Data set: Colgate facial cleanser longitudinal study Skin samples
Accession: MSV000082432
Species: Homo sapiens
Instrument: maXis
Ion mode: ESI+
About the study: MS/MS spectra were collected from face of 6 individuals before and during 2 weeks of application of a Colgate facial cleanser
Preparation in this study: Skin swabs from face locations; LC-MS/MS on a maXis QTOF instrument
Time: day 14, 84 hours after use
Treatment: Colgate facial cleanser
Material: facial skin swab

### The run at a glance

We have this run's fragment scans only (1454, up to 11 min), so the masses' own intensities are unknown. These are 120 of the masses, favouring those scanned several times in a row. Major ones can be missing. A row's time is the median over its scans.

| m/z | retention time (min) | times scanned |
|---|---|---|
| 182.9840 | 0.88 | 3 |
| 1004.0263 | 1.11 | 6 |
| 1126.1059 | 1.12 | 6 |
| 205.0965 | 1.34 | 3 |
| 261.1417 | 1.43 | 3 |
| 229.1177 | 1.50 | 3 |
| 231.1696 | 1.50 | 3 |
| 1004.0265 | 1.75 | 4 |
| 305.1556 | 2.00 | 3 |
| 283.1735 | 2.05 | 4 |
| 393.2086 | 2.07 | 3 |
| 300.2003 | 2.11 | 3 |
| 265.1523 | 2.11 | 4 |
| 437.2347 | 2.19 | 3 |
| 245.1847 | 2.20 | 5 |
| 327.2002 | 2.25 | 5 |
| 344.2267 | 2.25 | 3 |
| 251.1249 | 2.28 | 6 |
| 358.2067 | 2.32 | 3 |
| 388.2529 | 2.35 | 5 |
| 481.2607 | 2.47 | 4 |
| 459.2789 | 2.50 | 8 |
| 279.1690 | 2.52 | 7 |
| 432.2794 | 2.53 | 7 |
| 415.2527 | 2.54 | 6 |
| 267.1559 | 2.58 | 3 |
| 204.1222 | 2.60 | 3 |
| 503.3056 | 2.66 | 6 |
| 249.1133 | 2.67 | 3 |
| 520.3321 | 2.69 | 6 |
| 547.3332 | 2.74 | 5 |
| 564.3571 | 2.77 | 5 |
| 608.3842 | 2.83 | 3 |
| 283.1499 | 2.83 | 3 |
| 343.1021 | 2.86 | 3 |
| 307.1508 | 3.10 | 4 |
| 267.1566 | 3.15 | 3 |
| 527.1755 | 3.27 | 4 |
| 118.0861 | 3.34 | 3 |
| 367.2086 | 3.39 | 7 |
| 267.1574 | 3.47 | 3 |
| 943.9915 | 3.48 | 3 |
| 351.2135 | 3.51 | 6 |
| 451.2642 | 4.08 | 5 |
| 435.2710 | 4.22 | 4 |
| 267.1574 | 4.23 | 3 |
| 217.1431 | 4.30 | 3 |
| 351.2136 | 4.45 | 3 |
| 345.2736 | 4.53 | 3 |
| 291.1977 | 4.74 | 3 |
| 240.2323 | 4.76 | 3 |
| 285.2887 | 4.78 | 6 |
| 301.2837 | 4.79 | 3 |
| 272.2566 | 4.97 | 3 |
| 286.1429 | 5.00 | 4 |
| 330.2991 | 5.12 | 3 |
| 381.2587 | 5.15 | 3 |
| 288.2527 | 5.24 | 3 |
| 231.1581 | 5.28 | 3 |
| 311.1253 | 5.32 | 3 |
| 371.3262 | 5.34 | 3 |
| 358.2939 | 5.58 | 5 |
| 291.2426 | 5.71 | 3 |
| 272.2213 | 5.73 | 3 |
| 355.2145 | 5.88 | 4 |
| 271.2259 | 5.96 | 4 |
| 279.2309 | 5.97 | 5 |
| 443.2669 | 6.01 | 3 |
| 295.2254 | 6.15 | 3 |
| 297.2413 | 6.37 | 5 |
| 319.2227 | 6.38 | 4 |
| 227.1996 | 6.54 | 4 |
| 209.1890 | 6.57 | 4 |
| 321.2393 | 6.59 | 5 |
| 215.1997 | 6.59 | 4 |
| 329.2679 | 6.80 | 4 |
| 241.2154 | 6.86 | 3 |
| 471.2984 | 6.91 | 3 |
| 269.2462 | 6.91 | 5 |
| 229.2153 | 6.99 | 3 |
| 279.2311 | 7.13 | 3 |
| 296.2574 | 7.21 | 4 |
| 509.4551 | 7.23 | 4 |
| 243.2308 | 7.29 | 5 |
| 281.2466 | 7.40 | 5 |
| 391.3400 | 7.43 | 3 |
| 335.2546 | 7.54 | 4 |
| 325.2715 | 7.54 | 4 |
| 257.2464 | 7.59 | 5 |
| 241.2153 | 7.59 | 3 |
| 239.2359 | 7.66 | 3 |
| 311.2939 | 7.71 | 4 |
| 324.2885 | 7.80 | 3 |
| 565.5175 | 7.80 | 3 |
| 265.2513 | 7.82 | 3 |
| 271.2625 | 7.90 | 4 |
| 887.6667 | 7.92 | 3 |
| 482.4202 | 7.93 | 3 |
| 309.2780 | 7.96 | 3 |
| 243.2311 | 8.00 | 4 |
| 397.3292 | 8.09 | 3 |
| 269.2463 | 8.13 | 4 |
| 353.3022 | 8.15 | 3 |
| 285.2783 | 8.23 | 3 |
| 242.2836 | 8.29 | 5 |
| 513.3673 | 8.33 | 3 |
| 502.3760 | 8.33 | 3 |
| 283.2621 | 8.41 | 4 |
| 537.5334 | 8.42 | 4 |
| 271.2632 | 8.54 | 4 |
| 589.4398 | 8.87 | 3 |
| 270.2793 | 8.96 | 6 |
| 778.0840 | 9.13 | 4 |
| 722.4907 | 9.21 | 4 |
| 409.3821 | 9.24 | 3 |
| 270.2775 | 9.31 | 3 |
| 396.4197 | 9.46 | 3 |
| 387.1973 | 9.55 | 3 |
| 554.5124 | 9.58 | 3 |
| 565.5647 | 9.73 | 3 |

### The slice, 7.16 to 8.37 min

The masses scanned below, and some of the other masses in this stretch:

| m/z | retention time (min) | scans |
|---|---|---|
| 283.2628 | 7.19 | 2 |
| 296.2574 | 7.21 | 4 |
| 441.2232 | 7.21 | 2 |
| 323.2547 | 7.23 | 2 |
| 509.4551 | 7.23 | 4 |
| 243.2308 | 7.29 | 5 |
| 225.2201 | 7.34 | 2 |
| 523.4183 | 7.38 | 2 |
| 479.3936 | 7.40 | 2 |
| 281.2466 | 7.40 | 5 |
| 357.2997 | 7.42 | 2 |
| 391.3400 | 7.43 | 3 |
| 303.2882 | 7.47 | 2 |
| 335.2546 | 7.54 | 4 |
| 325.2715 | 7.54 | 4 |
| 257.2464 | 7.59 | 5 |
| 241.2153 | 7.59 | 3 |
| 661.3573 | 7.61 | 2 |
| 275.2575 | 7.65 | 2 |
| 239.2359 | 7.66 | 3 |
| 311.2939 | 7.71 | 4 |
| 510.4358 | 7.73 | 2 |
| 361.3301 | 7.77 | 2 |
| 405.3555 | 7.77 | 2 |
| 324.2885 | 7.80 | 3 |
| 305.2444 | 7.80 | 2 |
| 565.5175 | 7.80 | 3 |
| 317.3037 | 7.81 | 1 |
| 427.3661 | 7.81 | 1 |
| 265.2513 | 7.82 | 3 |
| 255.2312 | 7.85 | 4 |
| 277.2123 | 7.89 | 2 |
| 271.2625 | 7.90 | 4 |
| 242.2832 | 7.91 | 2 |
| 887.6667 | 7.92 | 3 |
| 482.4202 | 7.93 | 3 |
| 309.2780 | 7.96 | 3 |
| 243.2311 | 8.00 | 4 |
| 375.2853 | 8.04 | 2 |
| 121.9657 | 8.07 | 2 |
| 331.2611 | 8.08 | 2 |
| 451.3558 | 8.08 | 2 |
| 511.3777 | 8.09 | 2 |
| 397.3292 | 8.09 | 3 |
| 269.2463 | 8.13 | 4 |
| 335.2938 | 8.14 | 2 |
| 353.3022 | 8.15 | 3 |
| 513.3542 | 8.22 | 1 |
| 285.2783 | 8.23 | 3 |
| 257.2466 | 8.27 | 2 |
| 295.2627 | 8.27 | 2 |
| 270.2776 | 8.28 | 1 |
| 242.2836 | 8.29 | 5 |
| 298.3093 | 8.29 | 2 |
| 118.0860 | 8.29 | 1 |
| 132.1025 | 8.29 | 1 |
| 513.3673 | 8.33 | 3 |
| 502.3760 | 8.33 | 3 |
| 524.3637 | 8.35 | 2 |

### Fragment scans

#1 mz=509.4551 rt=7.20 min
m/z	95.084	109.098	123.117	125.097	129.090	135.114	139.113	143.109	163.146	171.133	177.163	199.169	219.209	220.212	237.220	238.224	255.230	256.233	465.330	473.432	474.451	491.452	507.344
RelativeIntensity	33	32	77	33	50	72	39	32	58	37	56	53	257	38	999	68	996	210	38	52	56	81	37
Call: Composition C32H61O4+; not identified further. (p = 1.00).
Peak assignments: m/z 123.117 C9H15+ | m/z 129.090 C7H13O2+ | m/z 177.163 C13H21+ | m/z 199.169 C12H23O2+ | m/z 219.209 C16H27+ | m/z 237.220 C16H29O+ | m/z 255.230 C16H31O2+ | m/z 473.432 C32H57O2+ (2 H2O lost)

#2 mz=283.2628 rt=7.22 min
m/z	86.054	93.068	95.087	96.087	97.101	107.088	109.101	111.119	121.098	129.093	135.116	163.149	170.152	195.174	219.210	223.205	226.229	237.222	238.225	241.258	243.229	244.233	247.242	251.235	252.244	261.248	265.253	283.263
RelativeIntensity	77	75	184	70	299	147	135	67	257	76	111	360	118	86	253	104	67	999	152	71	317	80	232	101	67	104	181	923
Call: Composition C18H35O2+; not identified further. (p = 1.00).
Peak assignments: m/z 93.068 C7H9+ | m/z 97.101 C7H13+ (C11H22O2 lost) | m/z 109.101 C8H13+ (C10H22O2 lost) | m/z 135.116 C10H15+ | m/z 195.174 C13H23O+ (C5H12O lost) | m/z 219.210 C16H27+ | m/z 223.205 C15H27O+ (C3H8O lost) | m/z 237.222 C16H29O+ (C2H6O lost) | m/z 247.242 C18H31+ (2 H2O lost) | m/z 251.235 C17H31O+ (CH4O lost) | m/z 265.253 C18H33O+ (H2O lost) | m/z 283.263 C18H35O2+ precursor

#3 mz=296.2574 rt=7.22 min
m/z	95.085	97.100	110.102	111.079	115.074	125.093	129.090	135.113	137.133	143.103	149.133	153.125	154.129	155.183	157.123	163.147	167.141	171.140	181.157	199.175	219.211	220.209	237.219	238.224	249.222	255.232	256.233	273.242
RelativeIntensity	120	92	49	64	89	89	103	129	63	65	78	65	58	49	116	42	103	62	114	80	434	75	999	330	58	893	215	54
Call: Composition C18H34NO2+; not identified further. Another ion of the same compound would help confirm this. (p = 0.96).
Peak assignments: m/z 95.085 C7H11+ | m/z 97.100 C7H13+ (C11H21NO2 lost) | m/z 115.074 C6H11O2+ (C12H23N lost) | m/z 129.090 C7H13O2+ (C11H21N lost) | m/z 137.133 C10H17+ (C8H17NO2 lost) | m/z 149.133 C11H17+ (C7H17NO2 lost) | m/z 163.147 C12H19+ (C6H15NO2 lost) | m/z 219.211 C16H27+ (C2H7NO2 lost) | m/z 237.219 C16H29O+ (C2H5NO lost) | m/z 249.222 C17H29O+ (CH5NO lost) | m/z 255.232 C16H31O2+ (C2H3N lost)

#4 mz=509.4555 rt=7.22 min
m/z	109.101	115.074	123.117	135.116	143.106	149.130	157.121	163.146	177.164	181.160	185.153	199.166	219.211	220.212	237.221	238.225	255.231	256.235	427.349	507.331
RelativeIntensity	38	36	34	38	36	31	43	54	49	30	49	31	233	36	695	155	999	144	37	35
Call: Composition C32H61O4+; not identified further. (p = 1.00).
Peak assignments: m/z 157.121 C9H17O2+ | m/z 177.164 C13H21+ | m/z 185.153 C11H21O2+ | m/z 219.211 C16H27+ | m/z 237.221 C16H29O+ | m/z 255.231 C16H31O2+

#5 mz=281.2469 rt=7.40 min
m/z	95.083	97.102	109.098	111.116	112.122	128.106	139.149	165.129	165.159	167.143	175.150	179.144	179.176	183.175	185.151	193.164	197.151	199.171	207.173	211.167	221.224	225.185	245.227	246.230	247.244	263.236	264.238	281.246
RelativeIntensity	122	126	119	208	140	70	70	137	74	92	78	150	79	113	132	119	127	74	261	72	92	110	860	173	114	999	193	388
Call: Composition C18H33O2+; not identified further. (p = 1.00). Class: Fatty Acyls.
Peak assignments: m/z 97.102 C7H13+ (C11H20O2 lost) | m/z 111.116 C8H15+ (C10H18O2 lost) | m/z 139.149 C10H19+ (C8H14O2 lost) | m/z 167.143 C11H19O+ (C7H14O lost) | m/z 179.144 C12H19O+ (C6H14O lost) | m/z 183.175 C12H23O+ (C6H10O lost) | m/z 207.173 C14H23O+ (C4H10O lost) | m/z 225.185 C14H25O2+ (C4H8 lost) | m/z 245.227 C18H29+ (2 H2O lost) | m/z 263.236 C18H31O+ (H2O lost) | m/z 281.246 C18H33O2+ precursor

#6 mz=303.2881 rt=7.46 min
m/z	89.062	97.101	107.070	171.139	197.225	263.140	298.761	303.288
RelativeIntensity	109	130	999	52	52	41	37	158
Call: C18H39O3+; most likely C18H38O3 as [M+H]+. No structure assigned. (p = 0.96).
Candidates for C18H38O3 [M+H]+, with the chance of each: 2-(2-tetradecoxyethoxy)ethanol, CCCCCCCCCCCCCCOCCOCCO: 45% | something else: 55%
Peak assignments: m/z 97.101 C7H13+ | m/z 107.070 C4H11O3+ (C14H28 lost) | m/z 197.225 C14H29+ (C4H10O3 lost) | m/z 303.288 C18H39O3+ precursor

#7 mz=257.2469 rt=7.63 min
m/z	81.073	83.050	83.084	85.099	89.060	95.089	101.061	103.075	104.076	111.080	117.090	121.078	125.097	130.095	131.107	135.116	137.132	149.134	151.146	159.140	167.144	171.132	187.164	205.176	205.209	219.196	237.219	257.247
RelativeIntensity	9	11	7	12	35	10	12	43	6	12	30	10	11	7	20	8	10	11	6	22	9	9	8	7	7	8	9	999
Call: Composition C16H33O2+; not identified further. May be an in-source fragment. (p = 1.00).
Peak assignments: m/z 83.050 C5H7O+ | m/z 101.061 C5H9O2+ (C11H24 lost) | m/z 103.075 C5H11O2+ (C11H22 lost) | m/z 111.080 C7H11O+ | m/z 117.090 C6H13O2+ (C10H20 lost) | m/z 125.097 C8H13O+ | m/z 131.107 C7H15O2+ (C9H18 lost) | m/z 135.116 C10H15+ | m/z 137.132 C10H17+ | m/z 257.247 C16H33O2+ precursor

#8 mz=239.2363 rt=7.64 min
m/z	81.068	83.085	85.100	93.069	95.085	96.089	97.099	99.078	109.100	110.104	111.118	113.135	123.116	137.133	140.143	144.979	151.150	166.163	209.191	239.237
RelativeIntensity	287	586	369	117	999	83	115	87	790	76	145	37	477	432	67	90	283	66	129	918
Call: Composition C16H31O+; not identified further. (p = 1.00). Class: Fatty Acyls. May be an in-source fragment.
Peak assignments: m/z 83.085 C6H11+ (C10H20O lost) | m/z 85.100 C6H13+ (C10H18O lost) | m/z 93.069 C7H9+ | m/z 95.085 C7H11+ (C9H20O lost) | m/z 109.100 C8H13+ (C8H18O lost) | m/z 111.118 C8H15+ (C8H16O lost) | m/z 123.116 C9H15+ (C7H16O lost) | m/z 137.133 C10H17+ (C6H14O lost) | m/z 209.191 C14H25O+ (C2H6 lost) | m/z 239.237 C16H31O+ precursor

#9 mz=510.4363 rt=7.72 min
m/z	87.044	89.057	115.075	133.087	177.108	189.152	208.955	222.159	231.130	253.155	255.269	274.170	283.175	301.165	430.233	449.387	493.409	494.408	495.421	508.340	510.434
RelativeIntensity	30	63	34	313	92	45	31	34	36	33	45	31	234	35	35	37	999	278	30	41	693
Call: Composition C27H60NO7+; not identified further. (p = 0.99). Class: Organooxygen compounds.
Peak assignments: m/z 255.269 C17H35O+ | m/z 283.175 C12H27O7+ | m/z 493.409 C27H57O7+ (NH3 lost) | m/z 494.408 C26H56NO7+ (CH4 lost) | m/z 510.434 C27H60NO7+ precursor

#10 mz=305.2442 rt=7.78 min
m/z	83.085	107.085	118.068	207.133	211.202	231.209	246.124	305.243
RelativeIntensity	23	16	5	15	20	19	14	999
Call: A weak lead: FA 18:1, C18H34O2, [M+Na]+. (p = 0.65).
Peak assignments: m/z 83.085 C6H11+ | m/z 107.085 C8H11+ | m/z 305.243 C18H34NaO2+ precursor

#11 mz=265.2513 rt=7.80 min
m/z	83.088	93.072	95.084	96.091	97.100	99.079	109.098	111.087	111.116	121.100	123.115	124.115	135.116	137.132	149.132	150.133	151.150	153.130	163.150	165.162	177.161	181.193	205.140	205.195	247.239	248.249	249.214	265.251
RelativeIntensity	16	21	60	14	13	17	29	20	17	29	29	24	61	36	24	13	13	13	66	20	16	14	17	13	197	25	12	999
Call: Composition C18H33O+; not identified further. May be an in-source fragment.

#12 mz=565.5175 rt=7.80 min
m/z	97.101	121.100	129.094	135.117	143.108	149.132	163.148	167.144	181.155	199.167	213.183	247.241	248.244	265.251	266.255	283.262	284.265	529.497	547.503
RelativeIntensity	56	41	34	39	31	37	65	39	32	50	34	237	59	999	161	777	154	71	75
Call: Appears at about the same time as scan 10, and the two masses fit one molecule, C18H34O2, as [M+Na]+ there and [2M+H]+ here. That would make the ion C36H69O4+.
Peak assignments: m/z 97.101 C7H13+ | m/z 163.148 C12H19+ | m/z 247.241 C18H31+ | m/z 265.251 C18H33O+ | m/z 283.262 C18H35O2+ | m/z 529.497 C36H65O2+ (2 H2O lost)

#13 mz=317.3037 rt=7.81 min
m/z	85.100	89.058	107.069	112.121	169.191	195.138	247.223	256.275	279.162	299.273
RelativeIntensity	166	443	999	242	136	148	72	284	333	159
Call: Ion formula probably C19H41O3+. (p = 0.52).
Candidates for C19H40O3 [M+H]+, with the chance of each: 2-methoxy-3-pentadecoxypropan-1-ol, CCCCCCCCCCCCCCCOCC(CO)OC: 20% | 2-(2-pentadecoxyethoxy)ethanol, CCCCCCCCCCCCCCCOCCOCCO: 3% | something else: 77%
Peak assignments: m/z 85.100 C6H13+ | m/z 107.069 C4H11O3+

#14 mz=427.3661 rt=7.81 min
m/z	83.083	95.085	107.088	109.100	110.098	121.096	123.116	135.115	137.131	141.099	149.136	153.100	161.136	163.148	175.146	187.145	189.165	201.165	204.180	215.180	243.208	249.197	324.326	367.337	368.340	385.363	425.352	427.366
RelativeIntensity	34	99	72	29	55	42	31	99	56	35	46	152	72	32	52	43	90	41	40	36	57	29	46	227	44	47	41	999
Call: Ion formula probably C28H47N2O+. A better scan would help confirm this.

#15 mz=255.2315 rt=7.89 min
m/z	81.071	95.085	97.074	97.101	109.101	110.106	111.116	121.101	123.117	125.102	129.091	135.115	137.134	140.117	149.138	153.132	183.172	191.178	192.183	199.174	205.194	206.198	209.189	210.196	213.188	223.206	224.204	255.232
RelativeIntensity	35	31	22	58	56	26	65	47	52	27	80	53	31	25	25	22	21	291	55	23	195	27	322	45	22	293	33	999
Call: Composition C16H31O2+; not identified further. (p = 1.00). Class: Fatty Acyls.
Peak assignments: m/z 95.085 C7H11+ (C9H20O2 lost) | m/z 97.101 C7H13+ (C9H18O2 lost) | m/z 109.101 C8H13+ (C8H18O2 lost) | m/z 111.116 C8H15+ (C8H16O2 lost) | m/z 121.101 C9H13+ | m/z 123.117 C9H15+ (C7H16O2 lost) | m/z 129.091 C7H13O2+ (C9H18 lost) | m/z 191.178 C14H23+ | m/z 205.194 C15H25+ | m/z 209.189 C14H25O+ (C2H6O lost) | m/z 223.206 C15H27O+ (CH4O lost) | m/z 255.232 C16H31O2+ precursor

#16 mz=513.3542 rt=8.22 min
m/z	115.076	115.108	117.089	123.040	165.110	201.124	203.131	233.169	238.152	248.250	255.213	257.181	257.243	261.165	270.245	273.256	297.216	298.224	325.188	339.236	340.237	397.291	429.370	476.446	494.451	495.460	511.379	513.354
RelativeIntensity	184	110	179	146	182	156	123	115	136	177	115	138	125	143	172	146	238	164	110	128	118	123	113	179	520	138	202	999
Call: Ion formula probably C32H49O5+. A better scan would help confirm this. Some main peaks are unassigned, so the spectrum may be mixed.

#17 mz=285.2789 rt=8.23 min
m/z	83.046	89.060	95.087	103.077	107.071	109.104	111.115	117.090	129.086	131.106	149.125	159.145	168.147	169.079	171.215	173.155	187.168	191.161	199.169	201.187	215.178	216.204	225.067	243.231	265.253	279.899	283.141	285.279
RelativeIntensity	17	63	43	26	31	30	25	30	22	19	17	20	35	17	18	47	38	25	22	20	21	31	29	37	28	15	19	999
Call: C18H37O2+; most likely C18H36O2 as [M+H]+. No structure assigned.

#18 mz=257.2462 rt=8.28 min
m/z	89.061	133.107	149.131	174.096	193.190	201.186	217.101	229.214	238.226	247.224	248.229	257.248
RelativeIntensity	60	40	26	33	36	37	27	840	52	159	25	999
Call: Tentatively Ethyl myristate, CCCCCCCCCCCCCC(=O)OCC or a related isomer (C16H32O2, [M+H]+). (p = 0.52). Class: Fatty Acyls. A better scan would help confirm this.
Peak assignments: m/z 201.186 C12H25O2+ (C4H8 lost) | m/z 229.214 C14H29O2+ (C2H4 lost) | m/z 257.248 C16H33O2+ precursor

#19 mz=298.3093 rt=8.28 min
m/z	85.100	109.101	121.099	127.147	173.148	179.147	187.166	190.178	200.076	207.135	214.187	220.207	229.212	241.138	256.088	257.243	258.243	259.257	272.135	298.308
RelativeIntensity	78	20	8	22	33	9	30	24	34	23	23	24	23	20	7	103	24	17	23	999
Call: Ion formula probably C19H40NO+.

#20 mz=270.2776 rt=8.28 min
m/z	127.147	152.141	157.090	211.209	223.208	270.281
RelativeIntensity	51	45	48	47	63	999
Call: Ion formula probably C17H36NO+.

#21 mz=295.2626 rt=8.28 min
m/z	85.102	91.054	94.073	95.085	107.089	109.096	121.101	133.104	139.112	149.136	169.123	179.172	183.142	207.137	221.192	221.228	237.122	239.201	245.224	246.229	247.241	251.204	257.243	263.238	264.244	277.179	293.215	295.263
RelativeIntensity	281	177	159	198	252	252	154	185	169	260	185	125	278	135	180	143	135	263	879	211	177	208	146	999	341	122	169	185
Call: A weak lead: FA 18:2 methyl ester, C19H34O2, [M+H]+. (p = 0.58).
Peak assignments: m/z 85.102 C6H13+ | m/z 91.054 C7H7+ | m/z 95.085 C7H11+ | m/z 121.101 C9H13+ (C10H22O2 lost) | m/z 139.112 C9H15O+ (C10H20O lost) | m/z 169.123 C10H17O2+ (C9H18 lost) | m/z 221.228 C16H29+ (C3H6O2 lost) | m/z 239.201 C15H27O2+ (C4H8 lost) | m/z 245.224 C18H29+ | m/z 247.241 C18H31+ (CH4O2 lost) | m/z 263.238 C18H31O+ (CH4O lost) | m/z 295.263 C19H35O2+ precursor

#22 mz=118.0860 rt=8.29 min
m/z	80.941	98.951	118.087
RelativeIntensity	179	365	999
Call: Ion formula probably C5H12NO2+. A better scan would help confirm this.

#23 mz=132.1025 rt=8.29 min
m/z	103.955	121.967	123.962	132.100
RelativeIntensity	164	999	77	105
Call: Ion formula probably C6H14NO2+. Some main peaks are unassigned, so the spectrum may be mixed.

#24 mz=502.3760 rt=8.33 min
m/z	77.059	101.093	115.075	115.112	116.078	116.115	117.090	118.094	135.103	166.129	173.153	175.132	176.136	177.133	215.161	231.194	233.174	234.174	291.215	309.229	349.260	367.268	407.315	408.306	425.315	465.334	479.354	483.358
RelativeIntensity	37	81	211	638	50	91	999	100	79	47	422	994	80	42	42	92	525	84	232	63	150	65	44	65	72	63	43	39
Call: Candidate ion formulas, none certain: C27H52NO7+, score 0.09.

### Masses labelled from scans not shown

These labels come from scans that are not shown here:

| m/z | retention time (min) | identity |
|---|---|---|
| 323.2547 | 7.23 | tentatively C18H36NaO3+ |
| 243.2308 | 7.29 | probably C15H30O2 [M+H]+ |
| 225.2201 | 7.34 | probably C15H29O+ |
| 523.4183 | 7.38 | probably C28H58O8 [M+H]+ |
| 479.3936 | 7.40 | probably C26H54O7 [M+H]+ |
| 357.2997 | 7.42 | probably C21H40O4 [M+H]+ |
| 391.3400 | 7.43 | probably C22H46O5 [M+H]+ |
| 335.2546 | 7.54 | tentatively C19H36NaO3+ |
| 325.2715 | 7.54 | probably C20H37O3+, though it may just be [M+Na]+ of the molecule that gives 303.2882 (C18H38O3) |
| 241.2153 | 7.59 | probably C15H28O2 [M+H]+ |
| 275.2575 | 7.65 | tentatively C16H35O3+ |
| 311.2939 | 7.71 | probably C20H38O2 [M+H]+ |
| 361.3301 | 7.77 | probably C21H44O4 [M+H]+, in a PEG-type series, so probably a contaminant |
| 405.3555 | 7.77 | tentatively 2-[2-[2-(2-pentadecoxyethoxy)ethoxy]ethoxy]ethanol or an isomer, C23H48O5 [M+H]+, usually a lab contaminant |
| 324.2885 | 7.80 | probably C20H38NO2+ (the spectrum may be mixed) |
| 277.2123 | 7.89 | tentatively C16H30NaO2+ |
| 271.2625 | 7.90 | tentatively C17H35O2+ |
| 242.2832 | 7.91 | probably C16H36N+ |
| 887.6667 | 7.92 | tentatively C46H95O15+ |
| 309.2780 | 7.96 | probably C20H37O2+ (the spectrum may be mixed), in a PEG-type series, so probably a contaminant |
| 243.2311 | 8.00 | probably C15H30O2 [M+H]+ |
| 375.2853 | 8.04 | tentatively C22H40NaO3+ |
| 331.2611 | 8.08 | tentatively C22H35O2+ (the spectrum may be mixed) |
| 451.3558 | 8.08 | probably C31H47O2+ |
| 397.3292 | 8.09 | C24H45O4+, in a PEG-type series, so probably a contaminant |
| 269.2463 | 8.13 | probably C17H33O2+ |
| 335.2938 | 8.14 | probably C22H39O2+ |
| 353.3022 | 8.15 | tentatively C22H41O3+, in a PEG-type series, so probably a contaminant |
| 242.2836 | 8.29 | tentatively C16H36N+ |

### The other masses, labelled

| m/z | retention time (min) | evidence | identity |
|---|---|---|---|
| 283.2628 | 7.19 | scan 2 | C18H35O2+ |
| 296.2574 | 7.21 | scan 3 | probably C18H34NO2+ |
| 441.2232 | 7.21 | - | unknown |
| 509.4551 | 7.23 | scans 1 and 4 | C32H61O4+ |
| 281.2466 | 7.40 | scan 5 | C18H33O2+ |
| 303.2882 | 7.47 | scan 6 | probably C18H38O3 [M+H]+ |
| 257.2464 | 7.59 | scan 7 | C16H33O2+ |
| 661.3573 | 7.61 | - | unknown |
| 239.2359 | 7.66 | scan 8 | C16H31O+ |
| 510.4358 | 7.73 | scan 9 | C27H60NO7+ |
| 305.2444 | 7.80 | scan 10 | tentatively FA 18:1, C18H34O2 [M+Na]+ |
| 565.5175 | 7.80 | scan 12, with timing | probably [2M+H]+ of the molecule that gives 305.2444 (tentatively FA 18:1) |
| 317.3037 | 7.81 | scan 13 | tentatively C19H41O3+, in a PEG-type series, so probably a contaminant |
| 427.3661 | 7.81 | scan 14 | tentatively C28H47N2O+ |
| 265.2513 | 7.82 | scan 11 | probably C18H33O+, in a PEG-type series, so probably a contaminant |
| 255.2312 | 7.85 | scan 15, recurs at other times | C16H31O2+ (perhaps background, or a peak's tail) |
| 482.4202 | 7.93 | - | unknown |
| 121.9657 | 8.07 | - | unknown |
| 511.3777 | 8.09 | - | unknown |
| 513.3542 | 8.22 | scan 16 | tentatively C32H49O5+ (the spectrum may be mixed) |
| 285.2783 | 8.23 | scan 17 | probably C18H36O2 [M+H]+ |
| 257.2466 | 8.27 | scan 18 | tentatively Ethyl myristate or an isomer, C16H32O2 [M+H]+ |
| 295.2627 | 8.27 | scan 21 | tentatively FA 18:2 methyl ester, C19H34O2 [M+H]+ |
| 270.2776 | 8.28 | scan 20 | tentatively C17H36NO+ |
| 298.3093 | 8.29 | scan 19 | tentatively C19H40NO+ |
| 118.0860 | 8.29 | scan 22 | tentatively C5H12NO2+ |
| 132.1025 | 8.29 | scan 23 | tentatively C6H14NO2+ (the spectrum may be mixed) |
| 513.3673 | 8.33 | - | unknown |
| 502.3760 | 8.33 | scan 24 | unknown |
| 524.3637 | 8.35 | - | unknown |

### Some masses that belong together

- At 7.80 min, 2 masses probably come from one molecule, tentatively FA 18:1 (C18H34O2): 305.2444 [M+Na]+ and 565.5175 [2M+H]+.